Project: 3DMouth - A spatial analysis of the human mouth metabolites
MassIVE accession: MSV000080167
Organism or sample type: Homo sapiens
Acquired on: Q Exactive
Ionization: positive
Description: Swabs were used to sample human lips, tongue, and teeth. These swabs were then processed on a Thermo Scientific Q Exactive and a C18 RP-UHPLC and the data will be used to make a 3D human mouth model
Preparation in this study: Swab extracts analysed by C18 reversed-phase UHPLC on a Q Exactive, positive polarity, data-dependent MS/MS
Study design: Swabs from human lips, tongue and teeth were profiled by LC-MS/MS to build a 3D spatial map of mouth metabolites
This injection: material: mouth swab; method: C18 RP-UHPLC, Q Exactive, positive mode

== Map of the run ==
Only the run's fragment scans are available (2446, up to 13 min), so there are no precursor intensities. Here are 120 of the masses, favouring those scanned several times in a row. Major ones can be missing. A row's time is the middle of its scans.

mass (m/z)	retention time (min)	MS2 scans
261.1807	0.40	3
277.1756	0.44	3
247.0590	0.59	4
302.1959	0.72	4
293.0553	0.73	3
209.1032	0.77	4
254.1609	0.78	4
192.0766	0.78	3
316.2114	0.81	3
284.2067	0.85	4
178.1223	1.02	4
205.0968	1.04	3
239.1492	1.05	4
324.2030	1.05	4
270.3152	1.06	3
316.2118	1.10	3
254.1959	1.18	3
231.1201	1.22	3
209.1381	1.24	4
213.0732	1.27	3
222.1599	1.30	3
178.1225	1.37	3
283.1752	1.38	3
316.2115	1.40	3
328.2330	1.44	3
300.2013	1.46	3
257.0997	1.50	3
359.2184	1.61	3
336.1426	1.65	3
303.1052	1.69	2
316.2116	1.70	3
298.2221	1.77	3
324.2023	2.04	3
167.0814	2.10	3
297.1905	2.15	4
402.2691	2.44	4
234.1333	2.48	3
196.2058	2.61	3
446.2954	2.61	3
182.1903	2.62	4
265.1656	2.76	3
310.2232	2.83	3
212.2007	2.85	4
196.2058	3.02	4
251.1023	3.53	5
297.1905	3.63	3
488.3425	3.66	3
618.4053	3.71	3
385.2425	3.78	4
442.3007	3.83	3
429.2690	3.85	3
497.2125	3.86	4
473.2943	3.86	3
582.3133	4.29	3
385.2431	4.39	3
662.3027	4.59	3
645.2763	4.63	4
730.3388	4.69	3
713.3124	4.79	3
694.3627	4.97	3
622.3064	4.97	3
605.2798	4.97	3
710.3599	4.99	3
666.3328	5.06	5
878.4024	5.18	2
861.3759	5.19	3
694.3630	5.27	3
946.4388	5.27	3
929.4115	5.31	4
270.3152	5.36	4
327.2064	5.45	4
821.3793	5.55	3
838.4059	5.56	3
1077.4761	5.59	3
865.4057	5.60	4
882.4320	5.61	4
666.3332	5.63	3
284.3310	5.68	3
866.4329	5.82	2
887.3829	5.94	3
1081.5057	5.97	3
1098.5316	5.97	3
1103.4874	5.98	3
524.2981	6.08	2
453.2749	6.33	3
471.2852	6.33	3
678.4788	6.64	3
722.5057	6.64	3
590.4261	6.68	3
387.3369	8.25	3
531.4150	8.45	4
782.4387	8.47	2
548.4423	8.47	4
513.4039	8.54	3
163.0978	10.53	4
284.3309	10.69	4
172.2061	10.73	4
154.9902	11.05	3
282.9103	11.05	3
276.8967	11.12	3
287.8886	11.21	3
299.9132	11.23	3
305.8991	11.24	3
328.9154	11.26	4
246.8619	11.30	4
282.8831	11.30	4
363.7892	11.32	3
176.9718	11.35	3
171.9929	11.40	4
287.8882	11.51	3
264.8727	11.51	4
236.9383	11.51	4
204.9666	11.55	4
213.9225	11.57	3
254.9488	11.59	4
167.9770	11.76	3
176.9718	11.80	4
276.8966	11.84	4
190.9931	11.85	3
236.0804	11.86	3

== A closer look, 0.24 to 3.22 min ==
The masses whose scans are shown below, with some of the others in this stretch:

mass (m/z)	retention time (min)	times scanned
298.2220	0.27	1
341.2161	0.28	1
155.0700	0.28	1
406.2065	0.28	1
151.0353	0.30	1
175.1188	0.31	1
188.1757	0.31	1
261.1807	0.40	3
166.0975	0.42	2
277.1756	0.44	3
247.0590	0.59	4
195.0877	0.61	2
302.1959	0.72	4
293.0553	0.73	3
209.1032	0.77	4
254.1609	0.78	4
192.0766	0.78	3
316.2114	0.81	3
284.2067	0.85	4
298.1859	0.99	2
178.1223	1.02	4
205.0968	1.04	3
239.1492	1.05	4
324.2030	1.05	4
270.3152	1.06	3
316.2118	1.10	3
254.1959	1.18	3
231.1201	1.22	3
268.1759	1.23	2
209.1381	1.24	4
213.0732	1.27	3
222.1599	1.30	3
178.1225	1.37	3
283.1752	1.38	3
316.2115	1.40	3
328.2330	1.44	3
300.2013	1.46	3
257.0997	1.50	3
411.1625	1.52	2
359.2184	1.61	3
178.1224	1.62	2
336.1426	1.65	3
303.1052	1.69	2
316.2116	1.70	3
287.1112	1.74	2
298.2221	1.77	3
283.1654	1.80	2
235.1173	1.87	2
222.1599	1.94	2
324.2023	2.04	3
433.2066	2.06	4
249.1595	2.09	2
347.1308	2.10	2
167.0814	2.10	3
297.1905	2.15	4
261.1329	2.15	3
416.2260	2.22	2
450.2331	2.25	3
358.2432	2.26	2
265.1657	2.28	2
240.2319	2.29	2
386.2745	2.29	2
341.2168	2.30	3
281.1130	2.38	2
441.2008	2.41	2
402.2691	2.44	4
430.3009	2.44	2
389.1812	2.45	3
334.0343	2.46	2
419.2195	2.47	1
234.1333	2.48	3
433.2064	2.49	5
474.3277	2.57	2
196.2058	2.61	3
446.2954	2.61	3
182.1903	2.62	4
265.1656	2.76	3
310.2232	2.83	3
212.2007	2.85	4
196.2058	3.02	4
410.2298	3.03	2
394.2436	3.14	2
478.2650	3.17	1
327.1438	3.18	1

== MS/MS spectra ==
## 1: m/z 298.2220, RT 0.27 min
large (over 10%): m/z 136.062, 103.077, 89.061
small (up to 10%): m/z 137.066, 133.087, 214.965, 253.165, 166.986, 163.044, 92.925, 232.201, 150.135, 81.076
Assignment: Best ion formula, uncertain: C13H32NO6+. A better scan would help confirm this.
Fragment ions:
103.077 = C5H11O2+
89.061 = C4H9O2+

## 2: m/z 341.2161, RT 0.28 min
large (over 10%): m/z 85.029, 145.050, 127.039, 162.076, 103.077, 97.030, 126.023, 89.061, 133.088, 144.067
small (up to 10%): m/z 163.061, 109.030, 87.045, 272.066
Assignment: [M+H]+ of C15H32O8; best candidate, uncertain: COCCOCCOCCOCCOCCOCCOCCO. A better scan would help confirm this.
Fragment ions:
163.061 = C6H11O5+
145.050 = C6H9O4+
127.039 = C6H7O3+
109.030 = C6H5O2+
103.077 = C5H11O2+
97.030 = C5H5O2+
89.061 = C4H9O2+
87.045 = C4H7O2+
85.029 = C4H5O2+
Structure candidates for C15H32O8 [M+H]+, most likely first:
COCCOCCOCCOCCOCCOCCOCCO: 0.60
none of these: 0.40

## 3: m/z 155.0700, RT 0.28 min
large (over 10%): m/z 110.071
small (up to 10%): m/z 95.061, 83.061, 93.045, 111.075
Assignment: Ion C8H11O3+, likely [M+H]+ of C8H10O3; structure open. A better scan would help confirm this.
Structure candidates for C8H10O3 [M+H]+, most likely first:
Hydroxytyrosol, OCCc1ccc(O)c(O)c1: 0.26
none of these: 0.74

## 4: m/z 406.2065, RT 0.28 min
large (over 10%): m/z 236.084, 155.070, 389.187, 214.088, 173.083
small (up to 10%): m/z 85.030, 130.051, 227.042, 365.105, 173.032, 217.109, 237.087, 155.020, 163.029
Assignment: Best ion formula, uncertain: C18H32NO9+. A better scan would help confirm this. Much of the strong signal is not assigned to this ion.

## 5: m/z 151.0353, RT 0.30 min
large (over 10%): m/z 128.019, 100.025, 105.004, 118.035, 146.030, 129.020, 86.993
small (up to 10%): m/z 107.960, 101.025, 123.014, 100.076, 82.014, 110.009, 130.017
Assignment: Reads as magnesium adduct ion (MgC5H7N2O2+).

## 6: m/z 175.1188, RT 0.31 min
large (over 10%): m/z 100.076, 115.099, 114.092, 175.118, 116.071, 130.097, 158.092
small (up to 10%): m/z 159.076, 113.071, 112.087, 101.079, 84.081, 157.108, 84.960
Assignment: [M+H]+ of C6H14N4O2; best candidate, uncertain: Arginine, NC(N)=NCCCC(N)C(=O)O.
Fragment ions:
175.118 = precursor
158.092 = C6H12N3O2+ loss of NH3
130.097 = C5H12N3O+ loss of CH3NO
116.071 = C5H10NO2+ loss of CH5N3
113.071 = C5H9N2O+ loss of CH6N2O
112.087 = C5H10N3+ loss of CH5NO2
100.076 = C5H10NO+ loss of CH5N3O
Structure candidates for C6H14N4O2 [M+H]+, most likely first:
Arginine, NC(N)=NCCCC(N)C(=O)O: 0.64
none of these: 0.36

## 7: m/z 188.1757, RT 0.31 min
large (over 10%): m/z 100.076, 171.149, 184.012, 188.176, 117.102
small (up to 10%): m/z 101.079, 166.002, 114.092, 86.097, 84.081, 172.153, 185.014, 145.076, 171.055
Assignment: Tentatively N1-Acetylspermidine, CC(=O)NCCCNCCCCN or a related isomer (C9H21N3O, [M+H]+). Class: Carboximidic acids and derivatives.
Fragment ions:
188.176 = precursor
171.149 = C9H19N2O+ loss of NH3
117.102 = C5H13N2O+ loss of C4H9N
114.092 = C6H12NO+ loss of C3H10N2
100.076 = C5H10NO+ loss of C4H12N2
86.097 = C5H12N+
84.081 = C5H10N+
Structure candidates for C9H21N3O [M+H]+, most likely first:
N1-Acetylspermidine, CC(=O)NCCCNCCCCN: 0.19
none of these: 0.81

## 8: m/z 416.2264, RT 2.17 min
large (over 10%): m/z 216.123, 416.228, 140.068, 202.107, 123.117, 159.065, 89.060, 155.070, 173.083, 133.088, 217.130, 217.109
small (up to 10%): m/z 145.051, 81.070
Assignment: Ion C20H34NO8+, likely [M+H]+ of C20H33NO8; structure open. A better scan would help confirm this.
Fragment ions:
416.228 = precursor
217.109 = C10H17O5+
216.123 = C10H18NO4+
202.107 = C9H16NO4+
159.065 = C7H11O4+
145.051 = C6H9O4+
123.117 = C9H15+
89.060 = C4H9O2+
81.070 = C6H9+

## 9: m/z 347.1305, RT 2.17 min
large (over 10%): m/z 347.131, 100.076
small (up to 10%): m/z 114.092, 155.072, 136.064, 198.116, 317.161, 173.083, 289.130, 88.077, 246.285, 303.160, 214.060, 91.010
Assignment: Best ion formula, uncertain: C13H24NaO9+. This ion alone may not settle the call.

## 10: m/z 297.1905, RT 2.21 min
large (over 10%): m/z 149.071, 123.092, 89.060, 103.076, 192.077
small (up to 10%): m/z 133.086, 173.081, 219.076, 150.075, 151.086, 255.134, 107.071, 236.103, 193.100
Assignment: Best ion formula, uncertain: C13H29O7+. A better scan would help confirm this. Much of the strong signal is not assigned to this ion.

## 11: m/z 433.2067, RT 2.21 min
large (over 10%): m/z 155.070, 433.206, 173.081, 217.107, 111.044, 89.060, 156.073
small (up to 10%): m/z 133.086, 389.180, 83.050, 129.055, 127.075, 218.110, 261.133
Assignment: [M+H]+ of C20H32O10; best candidate, uncertain: 1,4,7,14,17,20-hexaoxacyclohexacosane-8,13,21,26-tetrone, O=C1CCCCC(=O)OCCOCCOC(=O)CCCCC(=O)OCCOCCO1. Class: Carboxylic acids and derivatives.
Fragment ions:
433.206 = precursor
389.180 = C18H29O9+ loss of C2H4O
217.107 = C10H17O5+
129.055 = C6H9O3+
127.075 = C7H11O2+
111.044 = C6H7O2+
89.060 = C4H9O2+
83.050 = C5H7O+
Structure candidates for C20H32O10 [M+H]+, most likely first:
1,4,7,14,17,20-hexaoxacyclohexacosane-8,13,21,26-tetrone, O=C1CCCCC(=O)OCCOCCOC(=O)CCCCC(=O)OCCOCCO1: 0.66
none of these: 0.34

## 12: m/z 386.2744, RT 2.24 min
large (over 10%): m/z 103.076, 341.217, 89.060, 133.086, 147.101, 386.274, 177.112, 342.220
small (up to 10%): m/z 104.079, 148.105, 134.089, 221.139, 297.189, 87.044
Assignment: Best ion formula, uncertain: C17H40NO8+.
Fragment ions:
386.274 = precursor
341.217 = C15H33O8+ loss of C2H7N
297.189 = C13H29O7+ loss of C4H11NO
177.112 = C8H17O4+
147.101 = C7H15O3+
103.076 = C5H11O2+
89.060 = C4H9O2+

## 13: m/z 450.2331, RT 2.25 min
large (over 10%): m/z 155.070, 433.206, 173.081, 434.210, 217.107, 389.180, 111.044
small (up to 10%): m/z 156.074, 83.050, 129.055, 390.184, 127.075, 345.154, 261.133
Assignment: [M+NH4]+ of C20H32O10, probably 1,4,7,14,17,20-hexaoxacyclohexacosane-8,13,21,26-tetrone, O=C1CCCCC(=O)OCCOCCOC(=O)CCCCC(=O)OCCOCCO1. Class: Carboxylic acids and derivatives.
Fragment ions:
433.206 = C20H33O10+ loss of NH3
389.180 = C18H29O9+ loss of C2H7NO
217.107 = C10H17O5+
111.044 = C6H7O2+
83.050 = C5H7O+
Structure candidates for C20H32O10 [M+NH4]+, most likely first:
1,4,7,14,17,20-hexaoxacyclohexacosane-8,13,21,26-tetrone, O=C1CCCCC(=O)OCCOCCOC(=O)CCCCC(=O)OCCOCCO1: 0.74
none of these: 0.26

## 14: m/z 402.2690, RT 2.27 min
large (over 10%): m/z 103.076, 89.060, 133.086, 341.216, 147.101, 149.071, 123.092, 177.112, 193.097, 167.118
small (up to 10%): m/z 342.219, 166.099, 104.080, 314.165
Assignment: Tentatively COCCOCCOCCOCCOCCOCCOCCOCCO or a related isomer (C17H36O9, [M+NH4]+).
Fragment ions:
341.216 = C15H33O8+ loss of C2H7NO
177.112 = C8H17O4+
147.101 = C7H15O3+
103.076 = C5H11O2+
89.060 = C4H9O2+
Structure candidates for C17H36O9 [M+NH4]+, most likely first:
COCCOCCOCCOCCOCCOCCOCCOCCO: 0.35
none of these: 0.65

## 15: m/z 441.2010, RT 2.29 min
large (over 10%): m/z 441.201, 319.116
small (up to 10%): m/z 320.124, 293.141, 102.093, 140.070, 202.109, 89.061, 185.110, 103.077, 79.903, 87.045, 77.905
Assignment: Ion C23H26N6NaO2+, likely [M+Na]+ of C23H26N6O2; structure open. Class: Benzene and substituted derivatives. This ion alone may not settle the call.
Fragment ions:
441.201 = precursor
319.116 = C16H16N4NaO2+
293.141 = C17H17N4O+
185.110 = C12H13N2+
103.077 = C5H11O2+
102.093 = C5H12NO+

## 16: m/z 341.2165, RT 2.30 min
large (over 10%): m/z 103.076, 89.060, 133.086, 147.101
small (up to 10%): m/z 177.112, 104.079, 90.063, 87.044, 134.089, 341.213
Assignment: Tentatively COCCOCCOCCOCCOCCOCCOCCO or a related isomer (C15H32O8, [M+H]+). Class: Organooxygen compounds.
Fragment ions:
177.112 = C8H17O4+
147.101 = C7H15O3+
103.076 = C5H11O2+
89.060 = C4H9O2+
87.044 = C4H7O2+
Structure candidates for C15H32O8 [M+H]+, most likely first:
COCCOCCOCCOCCOCCOCCOCCO: 0.41
none of these: 0.59

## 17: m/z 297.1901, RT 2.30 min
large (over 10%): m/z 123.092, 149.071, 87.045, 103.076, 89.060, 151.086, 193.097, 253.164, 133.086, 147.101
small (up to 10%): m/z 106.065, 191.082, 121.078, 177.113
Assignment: Best ion formula, uncertain: C13H29O7+. Much of the strong signal is not assigned to this ion.

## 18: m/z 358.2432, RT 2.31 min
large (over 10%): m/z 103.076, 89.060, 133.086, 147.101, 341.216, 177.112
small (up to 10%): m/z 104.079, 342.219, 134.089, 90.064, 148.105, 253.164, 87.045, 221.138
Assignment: [M+NH4]+ of C15H32O8, probably COCCOCCOCCOCCOCCOCCOCCO. Class: Organooxygen compounds.
Fragment ions:
341.216 = C15H33O8+ loss of NH3
177.112 = C8H17O4+
147.101 = C7H15O3+ (piece *CCOCCOCCOC)
103.076 = C5H11O2+ (piece *CCOCCOC)
89.060 = C4H9O2+
Structure candidates for C15H32O8 [M+NH4]+, most likely first:
COCCOCCOCCOCCOCCOCCOCCO: 0.76
none of these: 0.24

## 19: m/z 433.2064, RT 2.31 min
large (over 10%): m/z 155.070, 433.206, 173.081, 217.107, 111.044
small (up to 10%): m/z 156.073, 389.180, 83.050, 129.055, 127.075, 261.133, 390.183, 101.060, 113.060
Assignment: [M+H]+ of C20H32O10; best candidate, uncertain: 1,4,7,14,17,20-hexaoxacyclohexacosane-8,13,21,26-tetrone, O=C1CCCCC(=O)OCCOCCOC(=O)CCCCC(=O)OCCOCCO1.
Fragment ions:
433.206 = precursor
389.180 = C18H29O9+ loss of C2H4O
217.107 = C10H17O5+
129.055 = C6H9O3+
127.075 = C7H11O2+
111.044 = C6H7O2+
83.050 = C5H7O+
Structure candidates for C20H32O10 [M+H]+, most likely first:
1,4,7,14,17,20-hexaoxacyclohexacosane-8,13,21,26-tetrone, O=C1CCCCC(=O)OCCOCCOC(=O)CCCCC(=O)OCCOCCO1: 0.67
none of these: 0.33

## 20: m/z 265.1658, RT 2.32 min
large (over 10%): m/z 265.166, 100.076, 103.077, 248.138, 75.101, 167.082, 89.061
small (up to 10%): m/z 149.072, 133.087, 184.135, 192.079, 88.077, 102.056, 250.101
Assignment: Best ion formula, uncertain: C13H21N4O2+. Class: Benzene and substituted derivatives.
Fragment ions:
265.166 = precursor
248.138 = C13H18N3O2+ loss of NH3
192.079 = C9H10N3O2+ loss of C4H11N
184.135 = C10H18NO2+ loss of C3H3N3
167.082 = C8H11N2O2+ loss of C5H10N2
149.072 = C8H9N2O+
103.077 = C5H11O2+
102.056 = C4H8NO2+
100.076 = C5H10NO+
88.077 = C4H10NO+

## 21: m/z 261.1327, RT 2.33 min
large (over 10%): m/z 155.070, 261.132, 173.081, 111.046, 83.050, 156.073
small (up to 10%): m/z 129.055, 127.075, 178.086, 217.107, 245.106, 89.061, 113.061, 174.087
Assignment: Reads as magnesium adduct ion (MgC12H19N3O2+).

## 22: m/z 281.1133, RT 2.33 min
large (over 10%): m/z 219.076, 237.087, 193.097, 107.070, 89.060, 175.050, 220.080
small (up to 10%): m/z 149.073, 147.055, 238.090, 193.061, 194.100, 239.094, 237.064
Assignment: Best ion formula, uncertain: C13H17N2O5+. This ion alone may not settle the call.
Fragment ions:
237.087 = C11H13N2O4+ loss of C2H4O
219.076 = C11H11N2O3+ loss of C2H6O2
193.097 = C10H13N2O2+ loss of C3H4O3
193.061 = C9H9N2O3+ loss of C4H8O2
175.050 = C9H7N2O2+
149.073 = C8H9N2O+
147.055 = C8H7N2O+
107.070 = C4H11O3+
89.060 = C4H9O2+

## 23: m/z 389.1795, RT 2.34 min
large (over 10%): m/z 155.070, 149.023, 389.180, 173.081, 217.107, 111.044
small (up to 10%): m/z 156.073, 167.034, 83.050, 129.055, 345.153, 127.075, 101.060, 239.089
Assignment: [M+H]+ of C18H28O9; best candidate, uncertain: 1,4,7,14,17-pentaoxacyclotricosane-8,13,18,23-tetrone, O=C1CCCCC(=O)OCCOC(=O)CCCCC(=O)OCCOCCO1.
Fragment ions:
389.180 = precursor
345.153 = C16H25O8+ loss of C2H4O
239.089 = C12H15O5+
217.107 = C10H17O5+
167.034 = C8H7O4+
149.023 = C8H5O3+
129.055 = C6H9O3+
127.075 = C7H11O2+
111.044 = C6H7O2+
101.060 = C5H9O2+
83.050 = C5H7O+
Structure candidates for C18H28O9 [M+H]+, most likely first:
1,4,7,14,17-pentaoxacyclotricosane-8,13,18,23-tetrone, O=C1CCCCC(=O)OCCOC(=O)CCCCC(=O)OCCOCCO1: 0.65
none of these: 0.35

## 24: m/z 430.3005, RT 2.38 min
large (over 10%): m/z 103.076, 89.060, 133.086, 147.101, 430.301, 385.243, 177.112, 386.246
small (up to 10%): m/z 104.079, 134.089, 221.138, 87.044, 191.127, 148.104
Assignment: Losses from the precursor: C2H7N to 385.243. Fragments with one fitting formula: 89.060 C4H9O2+. Formula: undetermined. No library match.

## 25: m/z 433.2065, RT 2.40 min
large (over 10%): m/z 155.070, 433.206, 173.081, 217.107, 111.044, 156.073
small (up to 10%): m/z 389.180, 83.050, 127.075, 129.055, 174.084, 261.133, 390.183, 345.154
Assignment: [M+H]+ of C20H32O10; best candidate, uncertain: 1,4,7,14,17,20-hexaoxacyclohexacosane-8,13,21,26-tetrone, O=C1CCCCC(=O)OCCOCCOC(=O)CCCCC(=O)OCCOCCO1.
Fragment ions:
433.206 = precursor
389.180 = C18H29O9+ loss of C2H4O
217.107 = C10H17O5+
129.055 = C6H9O3+
127.075 = C7H11O2+
111.044 = C6H7O2+
83.050 = C5H7O+
Structure candidates for C20H32O10 [M+H]+, most likely first:
1,4,7,14,17,20-hexaoxacyclohexacosane-8,13,21,26-tetrone, O=C1CCCCC(=O)OCCOCCOC(=O)CCCCC(=O)OCCOCCO1: 0.67
none of these: 0.33

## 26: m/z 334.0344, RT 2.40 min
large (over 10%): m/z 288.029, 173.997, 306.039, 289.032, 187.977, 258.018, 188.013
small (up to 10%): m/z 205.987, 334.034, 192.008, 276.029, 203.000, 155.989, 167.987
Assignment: Reads as iron adduct ion (FeC11H18O8+).

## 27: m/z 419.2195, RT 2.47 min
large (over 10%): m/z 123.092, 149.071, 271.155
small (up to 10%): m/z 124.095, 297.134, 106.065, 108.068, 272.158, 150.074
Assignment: Elutes with scan 15, and the two masses fit one molecule, C23H26N6O2, as [M+Na]+ there and [M+H]+ here. Tentatively Cc1ccc(NC(=O)NC(C)c2ccccn2)cc1NC(=O)NC(C)c1ccccn1 or a related isomer (C23H26N6O2, [M+H]+). Class: Benzene and substituted derivatives.
Fragment ions:
297.134 = C16H17N4O2+
271.155 = C15H19N4O+
149.071 = C8H9N2O+
123.092 = C7H11N2+
106.065 = C7H8N+

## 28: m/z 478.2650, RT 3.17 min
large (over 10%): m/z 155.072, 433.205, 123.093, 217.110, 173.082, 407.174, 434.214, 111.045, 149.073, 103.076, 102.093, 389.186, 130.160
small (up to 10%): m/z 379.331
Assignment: Best ion formula, uncertain: C22H40NO10+. This ion alone may not settle the call.
Fragment ions:
433.205 = C20H33O10+ loss of C2H7N
130.160 = C8H20N+
111.045 = C6H7O2+
103.076 = C5H11O2+
102.093 = C5H12NO+

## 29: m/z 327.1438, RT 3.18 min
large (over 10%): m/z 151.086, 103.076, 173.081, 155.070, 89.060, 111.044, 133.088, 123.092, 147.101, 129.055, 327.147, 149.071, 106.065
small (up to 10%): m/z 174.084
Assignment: Best ion formula, uncertain: C14H24NaO7+. This ion alone may not settle the call.
Fragment ions:
147.101 = C7H15O3+
129.055 = C6H9O3+
111.044 = C6H7O2+
103.076 = C5H11O2+
89.060 = C4H9O2+

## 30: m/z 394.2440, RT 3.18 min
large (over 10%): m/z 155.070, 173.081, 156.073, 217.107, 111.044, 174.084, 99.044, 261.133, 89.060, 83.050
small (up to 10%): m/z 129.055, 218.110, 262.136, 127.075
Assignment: Best ion formula, uncertain: C18H36NO8+. A better scan would help confirm this.
Fragment ions:
261.133 = C12H21O6+
217.107 = C10H17O5+
129.055 = C6H9O3+
127.075 = C7H11O2+
111.044 = C6H7O2+
99.044 = C5H7O2+
89.060 = C4H9O2+
83.050 = C5H7O+

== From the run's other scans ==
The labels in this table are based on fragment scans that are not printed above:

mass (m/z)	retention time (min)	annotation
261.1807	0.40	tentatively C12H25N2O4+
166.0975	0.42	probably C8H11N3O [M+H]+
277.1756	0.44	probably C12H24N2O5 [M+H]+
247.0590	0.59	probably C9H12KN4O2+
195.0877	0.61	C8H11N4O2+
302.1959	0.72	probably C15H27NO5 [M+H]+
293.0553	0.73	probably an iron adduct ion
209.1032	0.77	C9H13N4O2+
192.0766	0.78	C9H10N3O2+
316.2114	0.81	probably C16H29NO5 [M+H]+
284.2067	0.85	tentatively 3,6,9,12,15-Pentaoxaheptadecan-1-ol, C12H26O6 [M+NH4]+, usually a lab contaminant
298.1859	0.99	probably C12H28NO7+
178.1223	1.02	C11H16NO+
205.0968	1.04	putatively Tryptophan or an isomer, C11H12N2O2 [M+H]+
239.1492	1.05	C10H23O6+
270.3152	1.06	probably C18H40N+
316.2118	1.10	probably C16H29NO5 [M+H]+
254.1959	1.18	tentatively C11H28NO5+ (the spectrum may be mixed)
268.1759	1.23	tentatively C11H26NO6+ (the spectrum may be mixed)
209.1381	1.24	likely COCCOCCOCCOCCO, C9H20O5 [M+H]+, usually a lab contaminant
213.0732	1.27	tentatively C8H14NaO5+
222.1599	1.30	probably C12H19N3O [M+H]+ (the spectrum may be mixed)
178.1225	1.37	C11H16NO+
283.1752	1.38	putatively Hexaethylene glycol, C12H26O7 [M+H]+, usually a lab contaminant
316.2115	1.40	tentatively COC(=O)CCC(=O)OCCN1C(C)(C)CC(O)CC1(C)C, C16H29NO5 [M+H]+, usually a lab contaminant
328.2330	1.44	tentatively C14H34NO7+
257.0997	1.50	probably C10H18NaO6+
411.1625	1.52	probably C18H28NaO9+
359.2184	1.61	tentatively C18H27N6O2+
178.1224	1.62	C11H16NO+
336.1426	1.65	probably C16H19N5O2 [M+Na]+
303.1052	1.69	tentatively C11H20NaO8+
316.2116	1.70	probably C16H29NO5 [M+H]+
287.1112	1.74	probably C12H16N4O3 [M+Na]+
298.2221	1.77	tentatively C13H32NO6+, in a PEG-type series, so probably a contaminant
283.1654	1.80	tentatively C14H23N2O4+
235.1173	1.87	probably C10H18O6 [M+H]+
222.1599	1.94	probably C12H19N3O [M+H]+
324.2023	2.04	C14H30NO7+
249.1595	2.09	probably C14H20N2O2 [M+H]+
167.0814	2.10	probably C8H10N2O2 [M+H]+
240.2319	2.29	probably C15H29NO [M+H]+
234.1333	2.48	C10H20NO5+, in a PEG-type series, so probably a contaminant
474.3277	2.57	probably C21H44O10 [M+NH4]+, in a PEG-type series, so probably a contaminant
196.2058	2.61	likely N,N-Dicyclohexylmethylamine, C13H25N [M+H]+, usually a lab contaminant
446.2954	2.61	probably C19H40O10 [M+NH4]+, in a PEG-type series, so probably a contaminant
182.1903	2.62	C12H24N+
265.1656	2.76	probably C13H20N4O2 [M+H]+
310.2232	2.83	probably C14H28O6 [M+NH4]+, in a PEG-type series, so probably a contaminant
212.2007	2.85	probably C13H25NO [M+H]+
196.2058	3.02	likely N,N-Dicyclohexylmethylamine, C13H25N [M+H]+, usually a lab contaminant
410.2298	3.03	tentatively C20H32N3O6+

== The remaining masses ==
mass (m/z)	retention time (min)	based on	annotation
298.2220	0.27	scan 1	tentatively C13H32NO6+
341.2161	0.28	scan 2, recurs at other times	tentatively COCCOCCOCCOCCOCCOCCOCCO, C15H32O8 [M+H]+, usually a lab contaminant (perhaps background, or a peak's tail)
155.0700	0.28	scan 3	probably C8H10O3 [M+H]+
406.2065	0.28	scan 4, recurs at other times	tentatively C18H32NO9+ (the spectrum may be mixed) (perhaps background, or a peak's tail)
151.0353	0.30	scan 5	probably a magnesium adduct ion
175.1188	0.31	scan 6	tentatively Arginine, C6H14N4O2 [M+H]+
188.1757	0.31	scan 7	tentatively N1-Acetylspermidine or an isomer, C9H21N3O [M+H]+
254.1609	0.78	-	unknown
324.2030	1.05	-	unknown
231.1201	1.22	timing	probably [M+Na]+ of the molecule that gives 209.1381 (likely COCCOCCOCCOCCO), usually a lab contaminant
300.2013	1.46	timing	probably [M+NH4]+ of the molecule that gives 283.1752 (putatively Hexaethylene glycol), usually a lab contaminant
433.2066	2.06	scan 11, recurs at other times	tentatively 1,4,7,14,17,20-hexaoxacyclohexacosane-8,13,21,26-tetrone, C20H32O10 [M+H]+, usually a lab contaminant (perhaps background, or a peak's tail)
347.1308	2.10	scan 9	tentatively C13H24NaO9+
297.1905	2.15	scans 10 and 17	tentatively C13H29O7+ (the spectrum may be mixed)
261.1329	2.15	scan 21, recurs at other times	probably a magnesium adduct ion (perhaps background, or a peak's tail)
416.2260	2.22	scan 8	probably C20H33NO8 [M+H]+
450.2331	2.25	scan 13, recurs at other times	likely 1,4,7,14,17,20-hexaoxacyclohexacosane-8,13,21,26-tetrone, C20H32O10 [M+NH4]+, usually a lab contaminant (perhaps background, or a peak's tail)
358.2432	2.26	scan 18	likely COCCOCCOCCOCCOCCOCCOCCO, C15H32O8 [M+NH4]+, usually a lab contaminant
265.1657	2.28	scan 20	tentatively C13H21N4O2+
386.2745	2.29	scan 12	tentatively C17H40NO8+, in a PEG-type series, so probably a contaminant
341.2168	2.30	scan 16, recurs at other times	tentatively COCCOCCOCCOCCOCCOCCOCCO or an isomer, C15H32O8 [M+H]+, usually a lab contaminant (perhaps background, or a peak's tail)
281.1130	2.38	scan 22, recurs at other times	tentatively C13H17N2O5+ (perhaps background, or a peak's tail)
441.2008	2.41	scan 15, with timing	probably [M+Na]+ of the molecule that gives 419.2195 (C23H26N6O2)
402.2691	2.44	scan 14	tentatively COCCOCCOCCOCCOCCOCCOCCOCCO or an isomer, C17H36O9 [M+NH4]+, usually a lab contaminant
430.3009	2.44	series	probably an ethoxylated polymer, one of a series 44.026 Da apart in neutral mass
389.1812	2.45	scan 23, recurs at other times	tentatively 1,4,7,14,17-pentaoxacyclotricosane-8,13,18,23-tetrone, C18H28O9 [M+H]+, usually a lab contaminant (perhaps background, or a peak's tail)
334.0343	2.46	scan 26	probably an iron adduct ion
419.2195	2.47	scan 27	tentatively Cc1ccc(NC(=O)NC(C)c2ccccn2)cc1NC(=O)NC(C)c1ccccn1 or an isomer, C23H26N6O2 [M+H]+
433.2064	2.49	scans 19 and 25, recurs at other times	tentatively 1,4,7,14,17,20-hexaoxacyclohexacosane-8,13,21,26-tetrone, C20H32O10 [M+H]+, usually a lab contaminant (perhaps background, or a peak's tail)
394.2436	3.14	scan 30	tentatively C18H36NO8+, in a PEG-type series, so probably a contaminant
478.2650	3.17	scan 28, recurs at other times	tentatively C22H40NO10+ (perhaps background, or a peak's tail)
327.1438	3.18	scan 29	tentatively C14H24NaO7+

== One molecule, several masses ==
- At 1.24 min, 2 masses probably come from one molecule, likely COCCOCCOCCOCCO (C9H20O5), usually a lab contaminant: 209.1381 [M+H]+ and 231.1201 [M+Na]+.
- At 1.38 min, 2 masses probably come from one molecule, putatively Hexaethylene glycol (C12H26O7), usually a lab contaminant: 283.1752 [M+H]+ and 300.2013 [M+NH4]+.
- At 2.47 min, 2 masses probably come from one molecule, tentatively Cc1ccc(NC(=O)NC(C)c2ccccn2)cc1NC(=O)NC(C)c1ccccn1 or an isomer (C23H26N6O2): 419.2195 [M+H]+ and 441.2008 [M+Na]+.